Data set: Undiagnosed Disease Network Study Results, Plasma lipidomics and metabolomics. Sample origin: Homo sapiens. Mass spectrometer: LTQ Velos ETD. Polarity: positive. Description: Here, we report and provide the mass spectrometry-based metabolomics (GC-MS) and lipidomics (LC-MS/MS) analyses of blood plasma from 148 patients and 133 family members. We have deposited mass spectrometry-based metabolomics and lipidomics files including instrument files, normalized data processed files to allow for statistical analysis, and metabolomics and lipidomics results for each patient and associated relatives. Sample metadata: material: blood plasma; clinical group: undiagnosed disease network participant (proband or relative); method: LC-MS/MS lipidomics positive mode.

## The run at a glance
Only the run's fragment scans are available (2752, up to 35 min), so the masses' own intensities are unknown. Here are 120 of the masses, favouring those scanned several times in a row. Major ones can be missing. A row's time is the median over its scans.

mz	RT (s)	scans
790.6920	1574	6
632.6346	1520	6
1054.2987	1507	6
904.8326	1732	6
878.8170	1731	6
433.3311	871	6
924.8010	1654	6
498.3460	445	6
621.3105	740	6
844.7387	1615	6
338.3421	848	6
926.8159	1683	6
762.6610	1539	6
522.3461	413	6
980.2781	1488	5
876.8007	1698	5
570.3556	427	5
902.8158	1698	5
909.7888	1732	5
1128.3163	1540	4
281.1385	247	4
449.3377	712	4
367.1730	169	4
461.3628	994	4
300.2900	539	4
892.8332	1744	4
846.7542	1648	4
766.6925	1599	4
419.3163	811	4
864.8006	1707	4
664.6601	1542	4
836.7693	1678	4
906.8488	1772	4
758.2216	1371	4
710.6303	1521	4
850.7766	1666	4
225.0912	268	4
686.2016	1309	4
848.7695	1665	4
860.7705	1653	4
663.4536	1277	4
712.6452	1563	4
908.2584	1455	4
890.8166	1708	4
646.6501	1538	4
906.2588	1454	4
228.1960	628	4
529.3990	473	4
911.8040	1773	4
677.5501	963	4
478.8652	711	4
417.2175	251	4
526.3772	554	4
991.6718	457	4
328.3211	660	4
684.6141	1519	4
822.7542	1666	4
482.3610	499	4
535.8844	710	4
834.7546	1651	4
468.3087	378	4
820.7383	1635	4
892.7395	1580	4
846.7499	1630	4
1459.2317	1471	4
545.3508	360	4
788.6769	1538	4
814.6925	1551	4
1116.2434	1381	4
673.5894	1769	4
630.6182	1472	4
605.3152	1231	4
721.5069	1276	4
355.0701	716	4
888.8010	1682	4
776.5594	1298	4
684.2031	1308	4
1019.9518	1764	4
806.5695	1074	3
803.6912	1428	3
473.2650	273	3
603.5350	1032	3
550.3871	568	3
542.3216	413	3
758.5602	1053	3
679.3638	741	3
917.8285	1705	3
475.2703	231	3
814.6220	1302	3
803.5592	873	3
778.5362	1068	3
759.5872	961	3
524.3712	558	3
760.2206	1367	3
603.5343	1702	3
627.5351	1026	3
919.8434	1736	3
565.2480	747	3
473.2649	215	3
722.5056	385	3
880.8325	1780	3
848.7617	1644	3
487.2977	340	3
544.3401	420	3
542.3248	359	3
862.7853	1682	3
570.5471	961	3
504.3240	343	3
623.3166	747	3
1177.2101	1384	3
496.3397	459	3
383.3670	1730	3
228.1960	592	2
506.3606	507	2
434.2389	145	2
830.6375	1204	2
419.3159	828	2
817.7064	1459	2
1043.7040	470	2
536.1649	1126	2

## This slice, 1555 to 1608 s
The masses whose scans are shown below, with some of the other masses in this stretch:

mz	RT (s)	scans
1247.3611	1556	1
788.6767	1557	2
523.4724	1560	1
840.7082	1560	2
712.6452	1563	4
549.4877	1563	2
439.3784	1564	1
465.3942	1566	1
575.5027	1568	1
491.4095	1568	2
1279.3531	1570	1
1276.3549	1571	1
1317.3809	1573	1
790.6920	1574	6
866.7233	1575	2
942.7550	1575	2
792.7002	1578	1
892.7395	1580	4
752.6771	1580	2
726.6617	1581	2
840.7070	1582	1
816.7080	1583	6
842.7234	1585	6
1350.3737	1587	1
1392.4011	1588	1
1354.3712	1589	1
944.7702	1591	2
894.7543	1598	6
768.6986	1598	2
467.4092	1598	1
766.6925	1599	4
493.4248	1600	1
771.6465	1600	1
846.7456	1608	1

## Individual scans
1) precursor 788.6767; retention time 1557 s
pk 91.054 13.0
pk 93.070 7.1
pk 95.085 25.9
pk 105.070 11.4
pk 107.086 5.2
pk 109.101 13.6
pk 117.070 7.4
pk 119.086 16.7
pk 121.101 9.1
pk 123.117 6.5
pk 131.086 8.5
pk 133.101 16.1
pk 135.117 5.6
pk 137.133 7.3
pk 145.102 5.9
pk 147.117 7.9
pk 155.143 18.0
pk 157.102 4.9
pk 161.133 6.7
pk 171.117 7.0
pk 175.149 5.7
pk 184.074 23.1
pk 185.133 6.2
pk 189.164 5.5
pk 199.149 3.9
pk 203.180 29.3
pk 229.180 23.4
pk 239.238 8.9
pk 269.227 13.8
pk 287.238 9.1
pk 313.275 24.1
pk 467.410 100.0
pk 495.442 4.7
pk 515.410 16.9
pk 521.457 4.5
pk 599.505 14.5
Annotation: triacylglycerol; TG 46:4; C49H86O6; [M+NH4]+.
Assigned peaks: 599.505 C39H67O4+; 521.457 C33H61O4+; 515.410 C33H55O4+; 495.442 C31H59O4+; 467.410 C29H55O4+; 313.275 C19H37O3+; 287.238 C20H31O+; 269.227 C20H29+; 239.238 C16H31O+; 229.180 C13H25O3+; 203.180 C15H23+; 189.164 C14H21+; 185.133 C14H17+; 175.149 C13H19+; 171.117 C13H15+; 161.133 C12H17+; 157.102 C12H13+; 155.143 C10H19O+; 147.117 C11H15+; 145.102 C11H13+; 137.133 C10H17+; 135.117 C10H15+; 133.101 C10H13+; 131.086 C10H11+; 123.117 C9H15+; 121.101 C9H13+; 119.086 C9H11+; 117.070 C9H9+; 109.101 C8H13+; 107.086 C8H11+; 105.070 C8H9+; 95.085 C7H11+; 93.070 C7H9+; 91.054 C7H7+

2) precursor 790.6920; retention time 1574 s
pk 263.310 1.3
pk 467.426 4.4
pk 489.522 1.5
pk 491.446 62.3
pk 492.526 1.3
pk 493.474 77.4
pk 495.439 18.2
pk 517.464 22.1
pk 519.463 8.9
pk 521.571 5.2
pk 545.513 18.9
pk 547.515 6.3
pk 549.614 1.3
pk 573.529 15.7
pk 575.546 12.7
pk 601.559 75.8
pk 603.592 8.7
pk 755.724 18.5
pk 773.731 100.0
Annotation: Tentative composition C49H92NO6+.

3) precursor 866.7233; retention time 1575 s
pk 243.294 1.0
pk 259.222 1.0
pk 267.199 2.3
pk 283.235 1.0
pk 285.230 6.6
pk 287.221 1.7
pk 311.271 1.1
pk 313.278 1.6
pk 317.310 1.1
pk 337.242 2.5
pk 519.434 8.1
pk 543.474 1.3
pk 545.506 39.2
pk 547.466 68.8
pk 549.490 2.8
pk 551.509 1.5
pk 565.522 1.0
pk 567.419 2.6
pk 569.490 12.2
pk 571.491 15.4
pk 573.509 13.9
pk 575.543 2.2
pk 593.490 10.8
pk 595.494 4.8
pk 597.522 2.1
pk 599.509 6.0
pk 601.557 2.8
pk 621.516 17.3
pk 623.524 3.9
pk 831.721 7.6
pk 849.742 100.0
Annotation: Composition C55H96NO6+; not identified further. This scan alone may not settle the call. Much of the strong signal is not assigned to this ion.

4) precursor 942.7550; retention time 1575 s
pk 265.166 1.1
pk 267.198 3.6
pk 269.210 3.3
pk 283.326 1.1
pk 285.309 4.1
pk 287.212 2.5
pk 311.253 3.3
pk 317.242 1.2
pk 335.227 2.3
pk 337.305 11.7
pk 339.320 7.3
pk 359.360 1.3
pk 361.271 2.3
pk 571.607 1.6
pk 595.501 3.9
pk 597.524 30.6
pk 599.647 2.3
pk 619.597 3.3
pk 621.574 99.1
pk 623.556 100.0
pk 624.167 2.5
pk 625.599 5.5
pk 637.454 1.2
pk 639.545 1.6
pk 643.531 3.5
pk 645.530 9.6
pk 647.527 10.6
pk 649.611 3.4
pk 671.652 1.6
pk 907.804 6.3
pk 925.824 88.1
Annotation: Tentative composition C61H100NO6+.

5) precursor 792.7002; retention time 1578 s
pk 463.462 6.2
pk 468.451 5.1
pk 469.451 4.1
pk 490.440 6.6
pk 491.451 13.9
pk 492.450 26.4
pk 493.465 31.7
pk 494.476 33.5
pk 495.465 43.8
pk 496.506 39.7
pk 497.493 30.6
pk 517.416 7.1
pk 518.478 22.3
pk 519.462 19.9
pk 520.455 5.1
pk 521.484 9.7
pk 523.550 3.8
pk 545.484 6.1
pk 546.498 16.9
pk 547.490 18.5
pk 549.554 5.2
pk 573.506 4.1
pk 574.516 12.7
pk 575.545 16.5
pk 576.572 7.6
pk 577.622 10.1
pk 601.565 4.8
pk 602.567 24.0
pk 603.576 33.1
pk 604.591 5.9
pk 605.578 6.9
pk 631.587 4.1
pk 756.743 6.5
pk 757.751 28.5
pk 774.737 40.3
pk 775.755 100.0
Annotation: Tentative composition C49H92NO6+. The selected precursor is its M+2 isotope peak.

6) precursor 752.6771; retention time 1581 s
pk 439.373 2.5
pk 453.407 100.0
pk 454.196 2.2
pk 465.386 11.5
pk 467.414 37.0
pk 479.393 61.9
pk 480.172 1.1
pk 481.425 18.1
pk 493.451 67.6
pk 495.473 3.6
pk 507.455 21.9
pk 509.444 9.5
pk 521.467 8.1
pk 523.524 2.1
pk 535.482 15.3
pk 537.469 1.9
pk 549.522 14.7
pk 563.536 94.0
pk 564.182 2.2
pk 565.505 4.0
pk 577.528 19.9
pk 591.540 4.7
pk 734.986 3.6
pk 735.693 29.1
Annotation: Composition C46H90NO6+; not identified further. This scan alone may not settle the call.

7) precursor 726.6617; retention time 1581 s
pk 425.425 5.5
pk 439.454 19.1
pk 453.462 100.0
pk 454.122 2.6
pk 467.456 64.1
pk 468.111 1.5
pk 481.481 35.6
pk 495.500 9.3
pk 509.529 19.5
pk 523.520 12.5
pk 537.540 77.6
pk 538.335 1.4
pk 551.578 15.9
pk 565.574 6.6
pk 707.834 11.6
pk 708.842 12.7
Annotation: Composition C44H88NO6+; not identified further. This scan alone may not settle the call.

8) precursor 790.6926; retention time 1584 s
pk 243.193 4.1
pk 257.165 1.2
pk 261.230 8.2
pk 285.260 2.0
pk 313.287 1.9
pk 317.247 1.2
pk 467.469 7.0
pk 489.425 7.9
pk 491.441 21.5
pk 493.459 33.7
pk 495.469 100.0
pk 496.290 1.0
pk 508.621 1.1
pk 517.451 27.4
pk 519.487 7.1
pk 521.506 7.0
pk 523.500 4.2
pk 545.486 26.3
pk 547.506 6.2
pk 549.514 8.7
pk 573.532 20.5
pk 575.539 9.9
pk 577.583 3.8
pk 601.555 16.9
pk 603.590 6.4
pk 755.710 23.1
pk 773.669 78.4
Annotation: Tentative composition C49H92NO6+.

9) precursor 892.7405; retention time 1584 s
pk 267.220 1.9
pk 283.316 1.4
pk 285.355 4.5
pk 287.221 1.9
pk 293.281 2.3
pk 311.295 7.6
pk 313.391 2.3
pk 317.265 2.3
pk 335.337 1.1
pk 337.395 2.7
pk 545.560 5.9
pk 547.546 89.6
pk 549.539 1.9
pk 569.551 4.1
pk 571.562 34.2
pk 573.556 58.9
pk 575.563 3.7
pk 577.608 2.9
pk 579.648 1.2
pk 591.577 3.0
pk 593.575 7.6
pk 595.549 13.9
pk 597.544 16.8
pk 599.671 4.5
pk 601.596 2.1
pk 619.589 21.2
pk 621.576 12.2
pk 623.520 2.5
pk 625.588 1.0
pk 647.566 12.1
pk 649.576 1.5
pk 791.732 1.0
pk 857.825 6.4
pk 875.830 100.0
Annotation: Composition C57H98NO6+; not identified further. This scan alone may not settle the call.

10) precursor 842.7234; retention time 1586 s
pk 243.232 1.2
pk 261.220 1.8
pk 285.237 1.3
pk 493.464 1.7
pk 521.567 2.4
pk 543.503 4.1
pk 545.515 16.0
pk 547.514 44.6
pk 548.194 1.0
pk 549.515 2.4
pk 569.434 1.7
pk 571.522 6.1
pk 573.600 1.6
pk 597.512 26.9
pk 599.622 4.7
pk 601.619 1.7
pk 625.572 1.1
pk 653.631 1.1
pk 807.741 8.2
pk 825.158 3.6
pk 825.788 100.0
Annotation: Tentative composition C53H96NO6+. Much of the strong signal is not assigned to this ion.

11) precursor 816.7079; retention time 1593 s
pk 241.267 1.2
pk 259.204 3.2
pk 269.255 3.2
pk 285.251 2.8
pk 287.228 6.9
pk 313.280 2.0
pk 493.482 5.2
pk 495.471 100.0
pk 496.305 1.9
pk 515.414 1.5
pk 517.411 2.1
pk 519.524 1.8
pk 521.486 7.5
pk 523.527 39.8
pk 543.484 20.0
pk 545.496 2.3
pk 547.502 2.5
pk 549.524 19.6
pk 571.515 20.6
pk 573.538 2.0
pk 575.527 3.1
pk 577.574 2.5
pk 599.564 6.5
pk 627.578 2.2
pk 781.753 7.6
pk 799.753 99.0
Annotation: Tentative composition C51H94NO6+. Much of the strong signal is not assigned to this ion.

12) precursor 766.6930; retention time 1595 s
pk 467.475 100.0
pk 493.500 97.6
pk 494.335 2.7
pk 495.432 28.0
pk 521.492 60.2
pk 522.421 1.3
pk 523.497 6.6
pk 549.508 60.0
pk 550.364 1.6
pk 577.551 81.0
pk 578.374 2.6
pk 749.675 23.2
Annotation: Composition C47H92NO6+; not identified further. This scan alone may not settle the call.

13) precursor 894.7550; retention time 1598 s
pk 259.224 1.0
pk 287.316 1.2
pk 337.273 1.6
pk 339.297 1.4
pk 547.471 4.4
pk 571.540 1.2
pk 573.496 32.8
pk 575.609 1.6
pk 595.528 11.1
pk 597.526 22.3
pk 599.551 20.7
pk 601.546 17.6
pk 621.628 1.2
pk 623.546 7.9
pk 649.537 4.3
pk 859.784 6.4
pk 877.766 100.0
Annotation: Tentative composition C57H100NO6+. (p = 0.82).
Assigned peaks: 601.546 C39H71NO3+•; 597.526 C40H69O3+; 595.528 C37H71O5+; 547.471 C35H63O4+

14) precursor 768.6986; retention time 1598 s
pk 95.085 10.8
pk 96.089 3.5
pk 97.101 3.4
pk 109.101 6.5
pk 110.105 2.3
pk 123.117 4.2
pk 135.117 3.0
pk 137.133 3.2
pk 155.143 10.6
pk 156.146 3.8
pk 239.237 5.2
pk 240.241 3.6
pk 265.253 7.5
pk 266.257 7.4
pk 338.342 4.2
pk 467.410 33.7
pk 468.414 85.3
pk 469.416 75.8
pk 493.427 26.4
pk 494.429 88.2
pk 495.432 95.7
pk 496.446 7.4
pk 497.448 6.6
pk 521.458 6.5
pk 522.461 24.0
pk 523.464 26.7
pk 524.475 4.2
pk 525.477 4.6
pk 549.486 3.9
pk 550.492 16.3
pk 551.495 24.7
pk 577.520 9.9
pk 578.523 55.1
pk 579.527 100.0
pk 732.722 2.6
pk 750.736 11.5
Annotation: Small ions: 155.143 C10H19O+, 109.101 C8H13+, 95.085 C7H11+.

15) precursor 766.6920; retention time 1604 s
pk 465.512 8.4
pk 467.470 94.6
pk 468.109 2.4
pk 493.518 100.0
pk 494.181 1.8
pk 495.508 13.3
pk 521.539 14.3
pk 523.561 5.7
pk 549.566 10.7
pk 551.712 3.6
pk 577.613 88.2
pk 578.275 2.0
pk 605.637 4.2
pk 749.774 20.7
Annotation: Composition C47H92NO6+; not identified further. This scan alone may not settle the call.

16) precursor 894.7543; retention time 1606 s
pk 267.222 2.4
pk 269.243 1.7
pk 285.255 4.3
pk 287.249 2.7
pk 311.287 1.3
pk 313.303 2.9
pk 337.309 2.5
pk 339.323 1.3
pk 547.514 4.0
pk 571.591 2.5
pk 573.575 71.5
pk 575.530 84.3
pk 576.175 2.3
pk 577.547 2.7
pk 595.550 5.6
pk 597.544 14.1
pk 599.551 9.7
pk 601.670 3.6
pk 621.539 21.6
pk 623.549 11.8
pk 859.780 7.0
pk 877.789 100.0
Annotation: Tentative composition C57H100NO6+. Much of the strong signal is not assigned to this ion.

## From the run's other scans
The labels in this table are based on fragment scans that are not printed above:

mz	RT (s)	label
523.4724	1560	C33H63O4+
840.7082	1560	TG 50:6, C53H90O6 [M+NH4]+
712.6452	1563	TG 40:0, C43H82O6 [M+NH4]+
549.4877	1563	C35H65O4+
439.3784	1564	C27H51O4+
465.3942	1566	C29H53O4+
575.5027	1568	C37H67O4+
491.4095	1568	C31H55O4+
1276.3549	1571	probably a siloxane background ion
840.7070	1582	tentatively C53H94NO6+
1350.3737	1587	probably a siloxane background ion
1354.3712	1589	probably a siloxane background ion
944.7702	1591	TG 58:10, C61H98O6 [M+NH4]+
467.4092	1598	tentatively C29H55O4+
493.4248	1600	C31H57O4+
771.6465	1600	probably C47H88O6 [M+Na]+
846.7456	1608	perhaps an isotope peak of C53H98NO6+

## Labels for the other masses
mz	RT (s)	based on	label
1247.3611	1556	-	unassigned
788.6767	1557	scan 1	TG 46:4, C49H86O6 [M+NH4]+
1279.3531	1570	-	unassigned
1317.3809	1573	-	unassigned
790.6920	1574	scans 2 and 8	tentatively C49H92NO6+
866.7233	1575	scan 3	probably C55H96NO6+ (the spectrum may be mixed)
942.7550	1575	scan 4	tentatively C61H100NO6+
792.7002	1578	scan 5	perhaps an isotope peak of C49H92NO6+
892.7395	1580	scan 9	probably C57H98NO6+
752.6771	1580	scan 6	probably C46H90NO6+
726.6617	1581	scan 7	probably C44H88NO6+
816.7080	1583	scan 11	tentatively C51H94NO6+ (the spectrum may be mixed)
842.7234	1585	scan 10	tentatively C53H96NO6+ (the spectrum may be mixed)
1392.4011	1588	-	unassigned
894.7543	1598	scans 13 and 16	tentatively C57H100NO6+
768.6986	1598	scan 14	unassigned
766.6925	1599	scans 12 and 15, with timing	probably [M+NH4]+ of the molecule that gives 771.6465 (C47H88O6)

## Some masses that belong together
- At 1600 s, 2 masses probably come from one molecule, C47H88O6: 771.6465 [M+Na]+ and 766.6925 [M+NH4]+.